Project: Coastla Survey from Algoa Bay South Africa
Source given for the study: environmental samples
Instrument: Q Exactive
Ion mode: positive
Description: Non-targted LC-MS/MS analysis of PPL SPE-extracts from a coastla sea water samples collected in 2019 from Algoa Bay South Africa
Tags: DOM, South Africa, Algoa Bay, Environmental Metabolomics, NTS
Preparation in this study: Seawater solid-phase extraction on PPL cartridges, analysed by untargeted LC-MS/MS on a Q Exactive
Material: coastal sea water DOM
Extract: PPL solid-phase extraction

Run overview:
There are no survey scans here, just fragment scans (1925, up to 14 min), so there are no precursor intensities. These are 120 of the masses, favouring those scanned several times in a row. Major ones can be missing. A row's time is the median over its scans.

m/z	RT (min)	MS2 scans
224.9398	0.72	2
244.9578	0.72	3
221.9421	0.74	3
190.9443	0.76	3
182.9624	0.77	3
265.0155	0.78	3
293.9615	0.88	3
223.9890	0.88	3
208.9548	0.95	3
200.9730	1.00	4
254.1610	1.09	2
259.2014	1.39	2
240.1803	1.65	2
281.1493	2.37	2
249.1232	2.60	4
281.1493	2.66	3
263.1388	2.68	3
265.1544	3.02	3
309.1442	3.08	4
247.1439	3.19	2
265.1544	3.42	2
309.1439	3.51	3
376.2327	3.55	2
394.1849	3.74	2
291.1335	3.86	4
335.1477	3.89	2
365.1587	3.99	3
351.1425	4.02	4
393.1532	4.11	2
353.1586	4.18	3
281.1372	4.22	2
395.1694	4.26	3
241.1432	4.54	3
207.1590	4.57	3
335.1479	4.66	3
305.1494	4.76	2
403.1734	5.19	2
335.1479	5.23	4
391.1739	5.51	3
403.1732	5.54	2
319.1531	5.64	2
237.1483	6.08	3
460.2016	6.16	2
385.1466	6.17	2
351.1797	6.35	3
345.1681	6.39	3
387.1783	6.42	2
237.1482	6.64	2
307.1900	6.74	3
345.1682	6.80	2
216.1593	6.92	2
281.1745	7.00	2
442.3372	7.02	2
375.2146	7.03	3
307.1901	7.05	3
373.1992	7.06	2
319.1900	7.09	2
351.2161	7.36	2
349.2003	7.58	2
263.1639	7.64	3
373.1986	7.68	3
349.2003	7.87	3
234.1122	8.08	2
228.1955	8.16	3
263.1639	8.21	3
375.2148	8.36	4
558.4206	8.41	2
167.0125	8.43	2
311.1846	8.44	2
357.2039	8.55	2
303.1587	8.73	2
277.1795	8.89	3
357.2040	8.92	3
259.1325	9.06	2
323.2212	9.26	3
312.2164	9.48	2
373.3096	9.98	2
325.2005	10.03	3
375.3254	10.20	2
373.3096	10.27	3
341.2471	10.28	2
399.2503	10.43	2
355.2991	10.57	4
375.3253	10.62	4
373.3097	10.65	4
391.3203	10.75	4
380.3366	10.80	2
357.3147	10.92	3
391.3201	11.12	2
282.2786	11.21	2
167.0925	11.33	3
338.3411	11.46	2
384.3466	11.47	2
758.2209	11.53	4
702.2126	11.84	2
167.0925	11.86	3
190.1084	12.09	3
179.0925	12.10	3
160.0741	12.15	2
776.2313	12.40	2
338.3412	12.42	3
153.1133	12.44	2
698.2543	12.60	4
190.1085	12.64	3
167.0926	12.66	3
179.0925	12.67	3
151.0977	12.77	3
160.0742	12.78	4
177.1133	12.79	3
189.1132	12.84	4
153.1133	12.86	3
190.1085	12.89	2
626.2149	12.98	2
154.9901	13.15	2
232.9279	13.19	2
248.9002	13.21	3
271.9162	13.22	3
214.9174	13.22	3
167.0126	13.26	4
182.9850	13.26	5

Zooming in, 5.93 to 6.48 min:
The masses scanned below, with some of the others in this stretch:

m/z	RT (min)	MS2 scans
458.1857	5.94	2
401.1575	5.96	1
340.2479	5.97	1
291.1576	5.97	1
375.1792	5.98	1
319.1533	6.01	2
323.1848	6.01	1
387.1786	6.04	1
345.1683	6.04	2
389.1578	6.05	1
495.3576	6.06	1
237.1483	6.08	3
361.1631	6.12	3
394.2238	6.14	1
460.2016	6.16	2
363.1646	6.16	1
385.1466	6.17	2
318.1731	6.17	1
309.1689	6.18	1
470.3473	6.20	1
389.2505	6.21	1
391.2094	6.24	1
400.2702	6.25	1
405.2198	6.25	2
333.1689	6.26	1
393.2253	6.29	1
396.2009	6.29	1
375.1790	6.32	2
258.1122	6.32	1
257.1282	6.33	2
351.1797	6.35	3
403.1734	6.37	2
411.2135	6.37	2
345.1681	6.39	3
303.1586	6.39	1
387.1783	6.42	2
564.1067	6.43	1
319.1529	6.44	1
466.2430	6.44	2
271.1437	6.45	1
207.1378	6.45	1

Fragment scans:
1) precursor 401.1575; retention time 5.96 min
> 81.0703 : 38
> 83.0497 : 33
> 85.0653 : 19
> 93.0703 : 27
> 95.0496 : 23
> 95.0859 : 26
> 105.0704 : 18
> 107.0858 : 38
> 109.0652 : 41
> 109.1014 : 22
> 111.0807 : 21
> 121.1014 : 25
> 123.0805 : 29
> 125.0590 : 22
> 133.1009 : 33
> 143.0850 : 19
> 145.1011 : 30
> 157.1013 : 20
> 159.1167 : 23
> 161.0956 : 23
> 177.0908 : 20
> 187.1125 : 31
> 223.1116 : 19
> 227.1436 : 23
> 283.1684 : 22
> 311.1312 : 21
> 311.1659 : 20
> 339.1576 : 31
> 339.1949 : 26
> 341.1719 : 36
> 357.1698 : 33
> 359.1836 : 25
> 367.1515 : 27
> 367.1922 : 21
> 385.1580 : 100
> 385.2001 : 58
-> Best ion formula, uncertain: C20H26NaO7+. This scan alone may not settle the call.
Annotated peaks: 81.0703: C6H9+; 83.0497: C5H7O+; 85.0653: C5H9O+; 93.0703: C7H9+; 95.0496: C6H7O+; 95.0859: C7H11+; 105.0704: C8H9+; 107.0858: C8H11+; 109.0652: C7H9O+; 109.1014: C8H13+; 111.0807: C7H11O+; 123.0805: C8H11O+; 125.0590: C7H9O2+; 143.0850: C11H11+; 157.1013: C12H13+; 161.0956: C11H13O+; 177.0908: C11H13O2+; 187.1125: C13H15O+; 223.1116: C16H15O+; 227.1436: C16H19O+; 339.1576: C19H24NaO4+ (CH2O3 lost)

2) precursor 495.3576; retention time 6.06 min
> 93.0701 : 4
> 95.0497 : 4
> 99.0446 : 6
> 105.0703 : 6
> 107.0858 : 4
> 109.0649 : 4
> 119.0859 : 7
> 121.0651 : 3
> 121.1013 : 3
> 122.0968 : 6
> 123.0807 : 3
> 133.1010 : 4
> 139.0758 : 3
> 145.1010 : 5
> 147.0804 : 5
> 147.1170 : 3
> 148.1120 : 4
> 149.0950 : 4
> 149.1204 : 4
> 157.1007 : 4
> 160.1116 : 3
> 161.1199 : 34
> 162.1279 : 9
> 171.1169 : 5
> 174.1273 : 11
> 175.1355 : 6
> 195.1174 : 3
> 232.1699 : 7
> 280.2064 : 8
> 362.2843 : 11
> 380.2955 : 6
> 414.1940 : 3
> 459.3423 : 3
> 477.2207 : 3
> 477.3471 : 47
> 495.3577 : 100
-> Likely formula C31H46N2O3 ([M+H]+, ion C31H47N2O3+).
Annotated peaks: 93.0701: C7H9+; 95.0497: C6H7O+; 99.0446: C5H7O2+; 105.0703: C8H9+; 107.0858: C8H11+; 109.0649: C7H9O+; 119.0859: C9H11+; 121.0651: C8H9O+; 122.0968: C8H12N+; 123.0807: C8H11O+; 139.0758: C8H11O2+; 147.0804: C10H11O+; 147.1170: C11H15+; 148.1120: C10H14N+; 157.1007: C12H13+; 160.1116: C11H14N+; 161.1199: C11H15N+•; 162.1279: C11H16N+; 171.1169: C13H15+; 174.1273: C12H16N+; 175.1355: C12H17N+•; 195.1174: C15H15+; 232.1699: C15H22NO+; 280.2064: C20H26N+; 362.2843: C26H36N+; 380.2955: C26H38NO+; 477.3471: C31H45N2O2+ (H2O lost); 495.3577: C31H47N2O3+ (precursor)

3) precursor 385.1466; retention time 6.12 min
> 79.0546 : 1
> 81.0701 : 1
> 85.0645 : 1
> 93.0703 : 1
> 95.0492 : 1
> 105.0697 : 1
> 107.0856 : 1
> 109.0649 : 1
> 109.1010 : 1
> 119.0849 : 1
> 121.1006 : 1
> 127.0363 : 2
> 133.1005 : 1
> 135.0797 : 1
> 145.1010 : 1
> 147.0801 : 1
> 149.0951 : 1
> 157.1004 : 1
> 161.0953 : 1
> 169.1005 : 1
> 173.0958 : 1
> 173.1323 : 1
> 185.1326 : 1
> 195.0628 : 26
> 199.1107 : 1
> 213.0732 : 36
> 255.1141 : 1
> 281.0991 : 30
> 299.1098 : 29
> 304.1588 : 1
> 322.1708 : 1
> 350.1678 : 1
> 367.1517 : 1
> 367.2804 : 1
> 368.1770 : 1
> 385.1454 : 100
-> Likely CC(O)CC(=O)OC(C)CC(=O)OC(C)CC(=O)OC(C)CC(=O)O (C16H26O9, [M+Na]+). Class: Carboxylic acids and derivatives.
Annotated peaks: 127.0363: C4H8NaO3+; 195.0628: C8H12NaO4+; 213.0732: C8H14NaO5+; 281.0991: C12H18NaO6+; 299.1098: C12H20NaO7+ (C4H6O2 lost); 385.1454: C16H26NaO9+ (precursor)
Ranked candidates for C16H26O9 [M+Na]+: 77% CC(O)CC(=O)OC(C)CC(=O)OC(C)CC(=O)OC(C)CC(=O)O; 23% something else

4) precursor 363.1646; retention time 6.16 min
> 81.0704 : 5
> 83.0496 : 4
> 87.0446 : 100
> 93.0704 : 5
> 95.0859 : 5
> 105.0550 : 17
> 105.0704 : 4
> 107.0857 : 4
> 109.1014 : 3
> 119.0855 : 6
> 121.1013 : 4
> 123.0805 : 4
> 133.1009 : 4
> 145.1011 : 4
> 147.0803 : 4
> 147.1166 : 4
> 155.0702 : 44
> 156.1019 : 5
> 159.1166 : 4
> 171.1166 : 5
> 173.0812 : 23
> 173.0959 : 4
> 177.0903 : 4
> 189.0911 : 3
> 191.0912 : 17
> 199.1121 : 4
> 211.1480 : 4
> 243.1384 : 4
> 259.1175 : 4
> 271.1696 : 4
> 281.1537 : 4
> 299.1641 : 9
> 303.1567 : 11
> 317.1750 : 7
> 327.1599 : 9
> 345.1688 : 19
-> Comes out with scan 3, and together they fit one molecule, C16H26O9, as [M+Na]+ there and [M+H]+ here. The ion is then C16H27O9+.
Annotated peaks: 81.0704: C6H9+; 83.0496: C5H7O+; 87.0446: C4H7O2+; 93.0704: C7H9+; 95.0859: C7H11+; 105.0550: C4H9O3+; 107.0857: C8H11+; 119.0855: C9H11+; 123.0805: C8H11O+; 147.0803: C10H11O+; 155.0702: C8H11O3+; 171.1166: C13H15+; 173.0812: C8H13O4+; 191.0912: C8H15O5+
Ranked candidates for C16H26O9 [M+H]+: 50% CC(O)CC(=O)OC(C)CC(=O)OC(C)CC(=O)OC(C)CC(=O)O; 50% something else

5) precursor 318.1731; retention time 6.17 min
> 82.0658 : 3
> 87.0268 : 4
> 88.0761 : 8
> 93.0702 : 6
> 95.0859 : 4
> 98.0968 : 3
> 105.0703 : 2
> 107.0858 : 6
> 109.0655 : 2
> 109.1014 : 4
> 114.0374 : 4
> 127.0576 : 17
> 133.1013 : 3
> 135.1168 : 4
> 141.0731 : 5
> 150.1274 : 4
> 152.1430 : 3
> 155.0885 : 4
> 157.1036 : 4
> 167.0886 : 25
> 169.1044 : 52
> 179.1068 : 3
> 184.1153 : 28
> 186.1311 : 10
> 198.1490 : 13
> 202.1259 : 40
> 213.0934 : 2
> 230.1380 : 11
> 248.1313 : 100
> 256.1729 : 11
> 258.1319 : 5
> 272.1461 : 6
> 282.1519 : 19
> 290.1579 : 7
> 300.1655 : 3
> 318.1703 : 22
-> Likely formula C15H27NO4S ([M+H]+, ion C15H28NO4S+). Class: Carboxylic acids and derivatives.
Annotated peaks: 87.0268: C4H7S+; 88.0761: C4H10NO+; 93.0702: C7H9+; 107.0858: C8H11+; 114.0374: C5H8NS+; 127.0576: C7H11S+; 135.1168: C10H15+; 141.0731: C8H13S+; 150.1274: C10H16N+; 167.0886: C10H15S+; 169.1044: C10H17S+; 184.1153: C10H18NS+; 186.1311: C10H20NS+; 198.1490: C11H20NO2+; 202.1259: C10H20NOS+; 248.1313: C11H22NO3S+ (C4H6O lost); 256.1729: C14H26NOS+ (CH2O3 lost); 282.1519: C15H24NO2S+ (2 H2O lost); 318.1703: C15H28NO4S+ (precursor)

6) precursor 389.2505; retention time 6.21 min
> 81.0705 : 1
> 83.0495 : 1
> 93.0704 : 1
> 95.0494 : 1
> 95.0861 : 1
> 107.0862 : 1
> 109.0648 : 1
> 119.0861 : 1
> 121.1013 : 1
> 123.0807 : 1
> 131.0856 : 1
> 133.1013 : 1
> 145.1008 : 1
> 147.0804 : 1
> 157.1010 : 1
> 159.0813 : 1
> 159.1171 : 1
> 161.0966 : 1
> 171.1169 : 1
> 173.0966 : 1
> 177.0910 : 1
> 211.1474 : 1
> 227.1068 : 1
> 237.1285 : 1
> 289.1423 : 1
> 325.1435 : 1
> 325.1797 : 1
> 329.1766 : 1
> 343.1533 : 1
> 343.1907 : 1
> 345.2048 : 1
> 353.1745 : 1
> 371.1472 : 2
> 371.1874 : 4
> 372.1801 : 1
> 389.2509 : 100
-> Small ions: 171.1169 C13H15+, 157.1010 C12H13+, 131.0856 C10H11+, 123.0807 C8H11O+, 119.0861 C9H11+, 109.0648 C7H9O+, 107.0862 C8H11+, 95.0861 C7H11+, 95.0494 C6H7O+, 93.0704 C7H9+, 83.0495 C5H7O+, 81.0705 C6H9+.

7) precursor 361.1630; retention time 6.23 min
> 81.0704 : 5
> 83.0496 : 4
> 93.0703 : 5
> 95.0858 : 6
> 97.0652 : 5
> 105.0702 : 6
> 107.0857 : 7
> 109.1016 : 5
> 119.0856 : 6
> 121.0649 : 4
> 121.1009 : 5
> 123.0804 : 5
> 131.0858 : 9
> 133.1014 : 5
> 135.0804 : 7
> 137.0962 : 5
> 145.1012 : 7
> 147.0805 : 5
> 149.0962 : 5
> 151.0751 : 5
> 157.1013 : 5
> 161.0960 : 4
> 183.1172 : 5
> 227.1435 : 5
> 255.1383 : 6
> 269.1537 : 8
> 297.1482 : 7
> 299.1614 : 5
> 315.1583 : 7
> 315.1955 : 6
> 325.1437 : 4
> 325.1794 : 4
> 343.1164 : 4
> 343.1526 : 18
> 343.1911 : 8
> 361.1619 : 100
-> Losses from the precursor: H2O to 343.1526, 2 H2O to 325.1437, CH2O2 to 315.1583, CH2O2 + H2O to 297.1482. Small ions: 157.1013 C12H13+, 149.0962 C10H13O+, 137.0962 C9H13O+, 131.0858 C10H11+, 123.0804 C8H11O+, 121.0649 C8H9O+, 119.0856 C9H11+, 109.1016 C8H13+, 107.0857 C8H11+, 105.0702 C8H9+, 97.0652 C6H9O+, 95.0858 C7H11+, 93.0703 C7H9+, 83.0496 C5H7O+, 81.0704 C6H9+. Formula candidates: C19H22N4NaO2+, score 0.10.

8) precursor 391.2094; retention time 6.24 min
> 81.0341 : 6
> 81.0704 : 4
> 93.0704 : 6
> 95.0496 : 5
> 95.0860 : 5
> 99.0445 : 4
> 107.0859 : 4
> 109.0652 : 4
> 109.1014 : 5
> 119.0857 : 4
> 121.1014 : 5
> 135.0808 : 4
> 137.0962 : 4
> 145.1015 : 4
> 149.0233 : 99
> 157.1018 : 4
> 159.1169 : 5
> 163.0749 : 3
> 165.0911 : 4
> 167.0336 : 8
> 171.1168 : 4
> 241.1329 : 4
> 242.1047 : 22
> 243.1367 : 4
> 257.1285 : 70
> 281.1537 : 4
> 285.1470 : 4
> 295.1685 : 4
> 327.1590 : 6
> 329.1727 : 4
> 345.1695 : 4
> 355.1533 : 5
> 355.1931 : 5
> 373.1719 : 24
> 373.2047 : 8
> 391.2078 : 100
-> Small ions: 109.1014 C8H13+, 93.0704 C7H9+, 81.0341 C5H5O+.

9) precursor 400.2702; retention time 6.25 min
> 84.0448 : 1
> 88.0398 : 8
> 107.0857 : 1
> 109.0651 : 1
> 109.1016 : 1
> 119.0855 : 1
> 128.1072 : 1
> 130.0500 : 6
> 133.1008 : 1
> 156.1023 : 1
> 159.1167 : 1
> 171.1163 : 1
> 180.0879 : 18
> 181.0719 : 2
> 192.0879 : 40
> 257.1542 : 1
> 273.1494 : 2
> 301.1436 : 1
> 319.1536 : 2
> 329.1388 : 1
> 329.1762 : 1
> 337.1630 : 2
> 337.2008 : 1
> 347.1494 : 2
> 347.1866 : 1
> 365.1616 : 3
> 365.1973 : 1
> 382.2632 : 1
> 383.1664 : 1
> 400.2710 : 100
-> Small ions: 130.0500 C5H8NO3+, 88.0398 C3H6NO2+.

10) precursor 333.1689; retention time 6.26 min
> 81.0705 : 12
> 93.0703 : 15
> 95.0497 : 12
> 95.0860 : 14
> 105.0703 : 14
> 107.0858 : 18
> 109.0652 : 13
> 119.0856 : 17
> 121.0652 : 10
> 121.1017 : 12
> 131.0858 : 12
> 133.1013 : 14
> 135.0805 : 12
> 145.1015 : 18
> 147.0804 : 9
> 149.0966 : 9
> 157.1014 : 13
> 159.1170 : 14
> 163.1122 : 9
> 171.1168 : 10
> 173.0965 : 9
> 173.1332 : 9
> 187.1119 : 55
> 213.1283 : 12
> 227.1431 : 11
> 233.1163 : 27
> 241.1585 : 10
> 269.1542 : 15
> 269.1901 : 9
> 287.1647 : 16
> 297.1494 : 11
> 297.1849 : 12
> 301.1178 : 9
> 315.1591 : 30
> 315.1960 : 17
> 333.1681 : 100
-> Losses from the precursor: H2O to 315.1591, CH2O2 to 287.1647, CH2O2 + H2O to 269.1542, C6H10O4 to 187.1119. Small ions: 173.1332 C13H17+, 171.1168 C13H15+, 163.1122 C11H15O+, 157.1014 C12H13+, 149.0966 C10H13O+, 131.0858 C10H11+, 121.0652 C8H9O+, 119.0856 C9H11+, 109.0652 C7H9O+, 107.0858 C8H11+, 105.0703 C8H9+, 95.0860 C7H11+, 95.0497 C6H7O+, 93.0703 C7H9+, 81.0705 C6H9+.

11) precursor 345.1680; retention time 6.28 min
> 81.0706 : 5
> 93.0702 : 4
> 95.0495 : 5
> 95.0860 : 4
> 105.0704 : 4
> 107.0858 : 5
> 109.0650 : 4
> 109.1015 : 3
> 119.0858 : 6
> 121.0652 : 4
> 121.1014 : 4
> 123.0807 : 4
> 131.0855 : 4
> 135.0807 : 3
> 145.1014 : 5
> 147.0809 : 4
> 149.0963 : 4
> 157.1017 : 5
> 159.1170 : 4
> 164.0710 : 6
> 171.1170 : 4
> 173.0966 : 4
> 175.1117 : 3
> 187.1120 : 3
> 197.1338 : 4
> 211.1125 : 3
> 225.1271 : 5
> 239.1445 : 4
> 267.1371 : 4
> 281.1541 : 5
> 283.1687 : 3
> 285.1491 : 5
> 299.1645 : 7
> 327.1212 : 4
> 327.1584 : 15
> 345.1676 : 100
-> Losses from the precursor: H2O to 327.1584, CH2O2 to 299.1645. Small ions: 171.1170 C13H15+, 157.1017 C12H13+, 149.0963 C10H13O+, 131.0855 C10H11+, 123.0807 C8H11O+, 121.0652 C8H9O+, 119.0858 C9H11+, 109.1015 C8H13+, 109.0650 C7H9O+, 107.0858 C8H11+, 105.0704 C8H9+, 95.0860 C7H11+, 95.0495 C6H7O+, 93.0702 C7H9+.

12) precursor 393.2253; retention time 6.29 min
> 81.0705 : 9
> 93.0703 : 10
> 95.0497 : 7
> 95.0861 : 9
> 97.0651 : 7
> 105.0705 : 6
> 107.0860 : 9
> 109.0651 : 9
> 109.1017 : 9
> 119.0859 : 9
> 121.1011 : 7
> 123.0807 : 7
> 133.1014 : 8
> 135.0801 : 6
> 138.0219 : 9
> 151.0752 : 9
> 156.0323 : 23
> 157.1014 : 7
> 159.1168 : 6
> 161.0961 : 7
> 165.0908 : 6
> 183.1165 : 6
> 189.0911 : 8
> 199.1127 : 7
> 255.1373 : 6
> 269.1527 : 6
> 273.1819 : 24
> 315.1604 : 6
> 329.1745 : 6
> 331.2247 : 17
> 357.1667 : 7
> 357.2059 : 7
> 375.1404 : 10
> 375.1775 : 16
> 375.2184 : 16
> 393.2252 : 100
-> Losses from the precursor: 2 H2O to 357.2059. Small ions: 157.1014 C12H13+, 123.0807 C8H11O+, 119.0859 C9H11+, 109.1017 C8H13+, 109.0651 C7H9O+, 107.0860 C8H11+, 105.0705 C8H9+, 97.0651 C6H9O+, 95.0861 C7H11+, 95.0497 C6H7O+, 93.0703 C7H9+, 81.0705 C6H9+.

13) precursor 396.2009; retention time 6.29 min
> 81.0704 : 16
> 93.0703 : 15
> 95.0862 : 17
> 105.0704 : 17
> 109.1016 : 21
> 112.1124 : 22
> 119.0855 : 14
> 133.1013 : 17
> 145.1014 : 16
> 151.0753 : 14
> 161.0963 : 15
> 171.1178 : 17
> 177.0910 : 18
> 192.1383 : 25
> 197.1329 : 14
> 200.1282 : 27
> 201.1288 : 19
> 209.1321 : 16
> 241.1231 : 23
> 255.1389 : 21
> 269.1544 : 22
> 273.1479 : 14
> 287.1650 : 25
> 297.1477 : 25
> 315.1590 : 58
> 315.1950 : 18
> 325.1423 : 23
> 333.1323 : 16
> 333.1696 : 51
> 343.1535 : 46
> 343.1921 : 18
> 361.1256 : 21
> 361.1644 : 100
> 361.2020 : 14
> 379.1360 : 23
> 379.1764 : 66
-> Best ion formula, uncertain: C20H30NO7+. Another ion of the same compound would help confirm this.
Annotated peaks: 81.0704: C6H9+; 93.0703: C7H9+; 95.0862: C7H11+; 105.0704: C8H9+; 109.1016: C8H13+; 119.0855: C9H11+; 151.0753: C9H11O2+; 161.0963: C11H13O+; 171.1178: C13H15+; 177.0910: C11H13O2+; 192.1383: C12H18NO+; 197.1329: C15H17+; 200.1282: C10H18NO3+; 209.1321: C16H17+; 255.1389: C17H19O2+; 269.1544: C18H21O2+; 287.1650: C18H23O3+; 315.1590: C19H23O4+; 333.1696: C19H25O5+ (CH5NO2 lost); 343.1535: C20H23O5+ (2 H2O + NH3 lost); 361.1644: C20H25O6+ (H2O + NH3 lost); 379.1764: C20H27O7+ (NH3 lost)

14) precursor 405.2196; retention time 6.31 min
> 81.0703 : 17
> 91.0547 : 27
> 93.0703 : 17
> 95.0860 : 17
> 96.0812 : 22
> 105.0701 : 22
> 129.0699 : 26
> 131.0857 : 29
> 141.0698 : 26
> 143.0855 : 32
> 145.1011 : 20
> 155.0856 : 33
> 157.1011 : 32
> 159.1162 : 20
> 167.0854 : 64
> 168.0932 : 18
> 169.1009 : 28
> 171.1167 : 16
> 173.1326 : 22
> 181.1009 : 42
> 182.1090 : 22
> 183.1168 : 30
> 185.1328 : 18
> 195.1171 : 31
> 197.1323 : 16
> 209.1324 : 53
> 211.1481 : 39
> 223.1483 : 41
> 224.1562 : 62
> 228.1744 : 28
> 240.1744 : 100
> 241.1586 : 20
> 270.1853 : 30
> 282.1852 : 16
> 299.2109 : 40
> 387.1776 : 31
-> Small ions: 173.1326 C13H17+, 171.1167 C13H15+, 169.1009 C13H13+, 157.1011 C12H13+, 155.0856 C12H11+, 143.0855 C11H11+, 141.0698 C11H9+, 131.0857 C10H11+, 129.0699 C10H9+, 105.0701 C8H9+, 96.0812 C6H10N+, 95.0860 C7H11+, 93.0703 C7H9+, 91.0547 C7H7+, 81.0703 C6H9+. Commonly read as 91.0547 (benzyl or tropylium), though other structures fit. Formula candidates: C22H33N2O3S+, score 0.19.

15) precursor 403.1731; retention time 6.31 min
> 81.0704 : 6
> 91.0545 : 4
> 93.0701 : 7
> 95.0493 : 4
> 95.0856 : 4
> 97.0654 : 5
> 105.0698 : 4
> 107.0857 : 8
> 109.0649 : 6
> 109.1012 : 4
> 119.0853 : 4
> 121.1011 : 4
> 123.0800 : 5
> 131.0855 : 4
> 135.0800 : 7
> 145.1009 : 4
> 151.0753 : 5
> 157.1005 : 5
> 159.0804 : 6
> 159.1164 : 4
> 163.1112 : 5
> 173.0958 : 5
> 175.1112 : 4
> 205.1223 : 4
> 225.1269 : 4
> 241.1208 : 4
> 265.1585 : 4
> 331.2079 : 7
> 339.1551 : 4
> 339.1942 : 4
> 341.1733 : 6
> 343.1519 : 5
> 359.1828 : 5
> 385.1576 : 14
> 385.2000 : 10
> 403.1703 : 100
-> Losses from the precursor: C2H4O2 to 343.1519, C6H10O5 to 241.1208. Small ions: 131.0855 C10H11+, 119.0853 C9H11+, 109.1012 C8H13+, 109.0649 C7H9O+, 107.0857 C8H11+, 105.0698 C8H9+, 97.0654 C6H9O+, 95.0856 C7H11+, 95.0493 C6H7O+, 93.0701 C7H9+, 91.0545 C7H7+, 81.0704 C6H9+. Commonly read as 91.0545 (benzyl or tropylium), though other structures fit.

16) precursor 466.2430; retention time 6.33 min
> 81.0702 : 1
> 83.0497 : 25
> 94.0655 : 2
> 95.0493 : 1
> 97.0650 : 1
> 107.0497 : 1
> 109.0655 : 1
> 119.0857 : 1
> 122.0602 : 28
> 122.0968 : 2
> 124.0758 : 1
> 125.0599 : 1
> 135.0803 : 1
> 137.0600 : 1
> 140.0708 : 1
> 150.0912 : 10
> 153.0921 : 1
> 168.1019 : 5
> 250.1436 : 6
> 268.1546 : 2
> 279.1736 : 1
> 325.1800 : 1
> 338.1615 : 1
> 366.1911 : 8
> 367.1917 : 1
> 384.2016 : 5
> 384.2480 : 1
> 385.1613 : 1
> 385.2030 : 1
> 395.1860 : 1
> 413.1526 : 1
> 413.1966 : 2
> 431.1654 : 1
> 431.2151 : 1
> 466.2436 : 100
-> Ion formula C24H36NO8+; adduct and structure open.
Annotated peaks: 83.0497: C5H7O+; 94.0655: C6H8N+; 122.0602: C7H8NO+; 122.0968: C8H12N+; 137.0600: C8H9O2+; 150.0912: C9H12NO+; 168.1019: C9H14NO2+; 250.1436: C14H20NO3+; 268.1546: C14H22NO4+; 366.1911: C19H28NO6+; 384.2016: C19H30NO7+ (C5H6O lost); 413.1966: C24H29O6+ (2 H2O + NH3 lost); 466.2436: C24H36NO8+ (precursor)

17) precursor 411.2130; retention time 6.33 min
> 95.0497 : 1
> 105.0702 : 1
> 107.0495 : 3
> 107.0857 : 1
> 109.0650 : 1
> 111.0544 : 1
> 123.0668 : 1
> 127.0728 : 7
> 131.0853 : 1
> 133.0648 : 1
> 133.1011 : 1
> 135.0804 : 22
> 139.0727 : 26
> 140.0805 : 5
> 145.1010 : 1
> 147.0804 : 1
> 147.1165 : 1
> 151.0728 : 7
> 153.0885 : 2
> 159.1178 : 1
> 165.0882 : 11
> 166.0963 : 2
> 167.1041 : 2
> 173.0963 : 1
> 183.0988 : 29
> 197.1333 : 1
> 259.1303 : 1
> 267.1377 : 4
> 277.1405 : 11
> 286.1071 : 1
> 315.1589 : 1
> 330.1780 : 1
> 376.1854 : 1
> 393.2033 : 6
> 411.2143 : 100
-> Likely formula C21H26N6O3 ([M+H]+, ion C21H27N6O3+). Class: Benzene and substituted derivatives.
Annotated peaks: 107.0495: C7H7O+; 165.0882: C6H9N6+; 167.1041: C6H11N6+; 183.0988: C6H11N6O+; 259.1303: C12H15N6O+; 277.1405: C12H17N6O2+; 393.2033: C21H25N6O2+ (H2O lost); 411.2143: C21H27N6O3+ (precursor)
Ranked candidates for C21H26N6O3 [M+H]+: 21% CC(C)(c1ccc(O)cc1)c1ccc(OCC(O)CNc2nc(N)nc(N)n2)cc1 (in silico); 79% something else

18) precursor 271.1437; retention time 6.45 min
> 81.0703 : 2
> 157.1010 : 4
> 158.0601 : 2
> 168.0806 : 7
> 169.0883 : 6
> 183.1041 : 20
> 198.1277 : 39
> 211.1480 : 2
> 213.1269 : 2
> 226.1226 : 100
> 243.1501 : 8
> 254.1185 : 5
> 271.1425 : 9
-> Likely formula C16H18N2O2 ([M+H]+, ion C16H19N2O2+).
Annotated peaks: 157.1010: C12H13+; 168.0806: C12H10N+; 183.1041: C13H13N+•; 198.1277: C14H16N+ (C2H3NO2 lost); 226.1226: C15H16NO+ (CH3NO lost); 243.1501: C15H19N2O+ (CO lost); 254.1185: C16H16NO2+ (NH3 lost); 271.1425: C16H19N2O2+ (precursor)
Ranked candidates for C16H18N2O2 [M+H]+: 7% CC1=CC(C)(C)N2C(=O)C(NC=O)c3cc(C)cc1c32; 7% CC(=CCc1ccc2c(c1)NC(=O)C2=C(C)C)C(N)=O; 7% CC1=CC(C)(C)N2C(=O)C(NC=O)c3c(C)ccc1c32; 79% something else

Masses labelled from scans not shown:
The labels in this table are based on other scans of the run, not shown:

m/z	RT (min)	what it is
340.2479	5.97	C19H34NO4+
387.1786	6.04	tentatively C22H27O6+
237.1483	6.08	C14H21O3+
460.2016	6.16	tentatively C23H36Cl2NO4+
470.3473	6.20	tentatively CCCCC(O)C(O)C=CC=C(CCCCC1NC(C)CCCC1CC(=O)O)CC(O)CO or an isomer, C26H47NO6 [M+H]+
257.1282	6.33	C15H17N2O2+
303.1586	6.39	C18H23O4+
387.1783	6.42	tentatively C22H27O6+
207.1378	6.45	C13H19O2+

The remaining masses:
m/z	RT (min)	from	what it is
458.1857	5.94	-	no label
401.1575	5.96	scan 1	tentatively C20H26NaO7+
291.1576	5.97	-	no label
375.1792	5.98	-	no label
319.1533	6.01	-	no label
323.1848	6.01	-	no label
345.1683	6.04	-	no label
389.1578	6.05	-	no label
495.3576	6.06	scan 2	probably C31H46N2O3 [M+H]+
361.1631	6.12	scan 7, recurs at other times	no label (perhaps background, or a peak's tail)
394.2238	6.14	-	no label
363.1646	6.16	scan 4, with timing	probably [M+H]+ of the molecule that gives 385.1466 (C16H26O9)
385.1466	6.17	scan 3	likely CC(O)CC(=O)OC(C)CC(=O)OC(C)CC(=O)OC(C)CC(=O)O, C16H26O9 [M+Na]+
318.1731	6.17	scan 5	probably C15H27NO4S [M+H]+
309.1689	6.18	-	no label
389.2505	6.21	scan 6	no label
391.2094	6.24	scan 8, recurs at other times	no label (perhaps background, or a peak's tail)
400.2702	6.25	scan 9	no label
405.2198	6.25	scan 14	no label
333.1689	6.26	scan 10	no label
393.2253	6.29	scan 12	no label
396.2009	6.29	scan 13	tentatively C20H30NO7+
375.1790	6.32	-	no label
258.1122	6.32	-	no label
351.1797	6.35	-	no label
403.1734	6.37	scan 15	no label
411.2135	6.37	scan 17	probably C21H26N6O3 [M+H]+
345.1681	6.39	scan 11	no label
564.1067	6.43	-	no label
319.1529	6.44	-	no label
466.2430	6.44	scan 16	C24H36NO8+
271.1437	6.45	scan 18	probably C16H18N2O2 [M+H]+

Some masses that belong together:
- At 6.17 min, 2 masses probably come from one molecule, likely CC(O)CC(=O)OC(C)CC(=O)OC(C)CC(=O)OC(C)CC(=O)O (C16H26O9): 385.1466 [M+Na]+ and 363.1646 [M+H]+.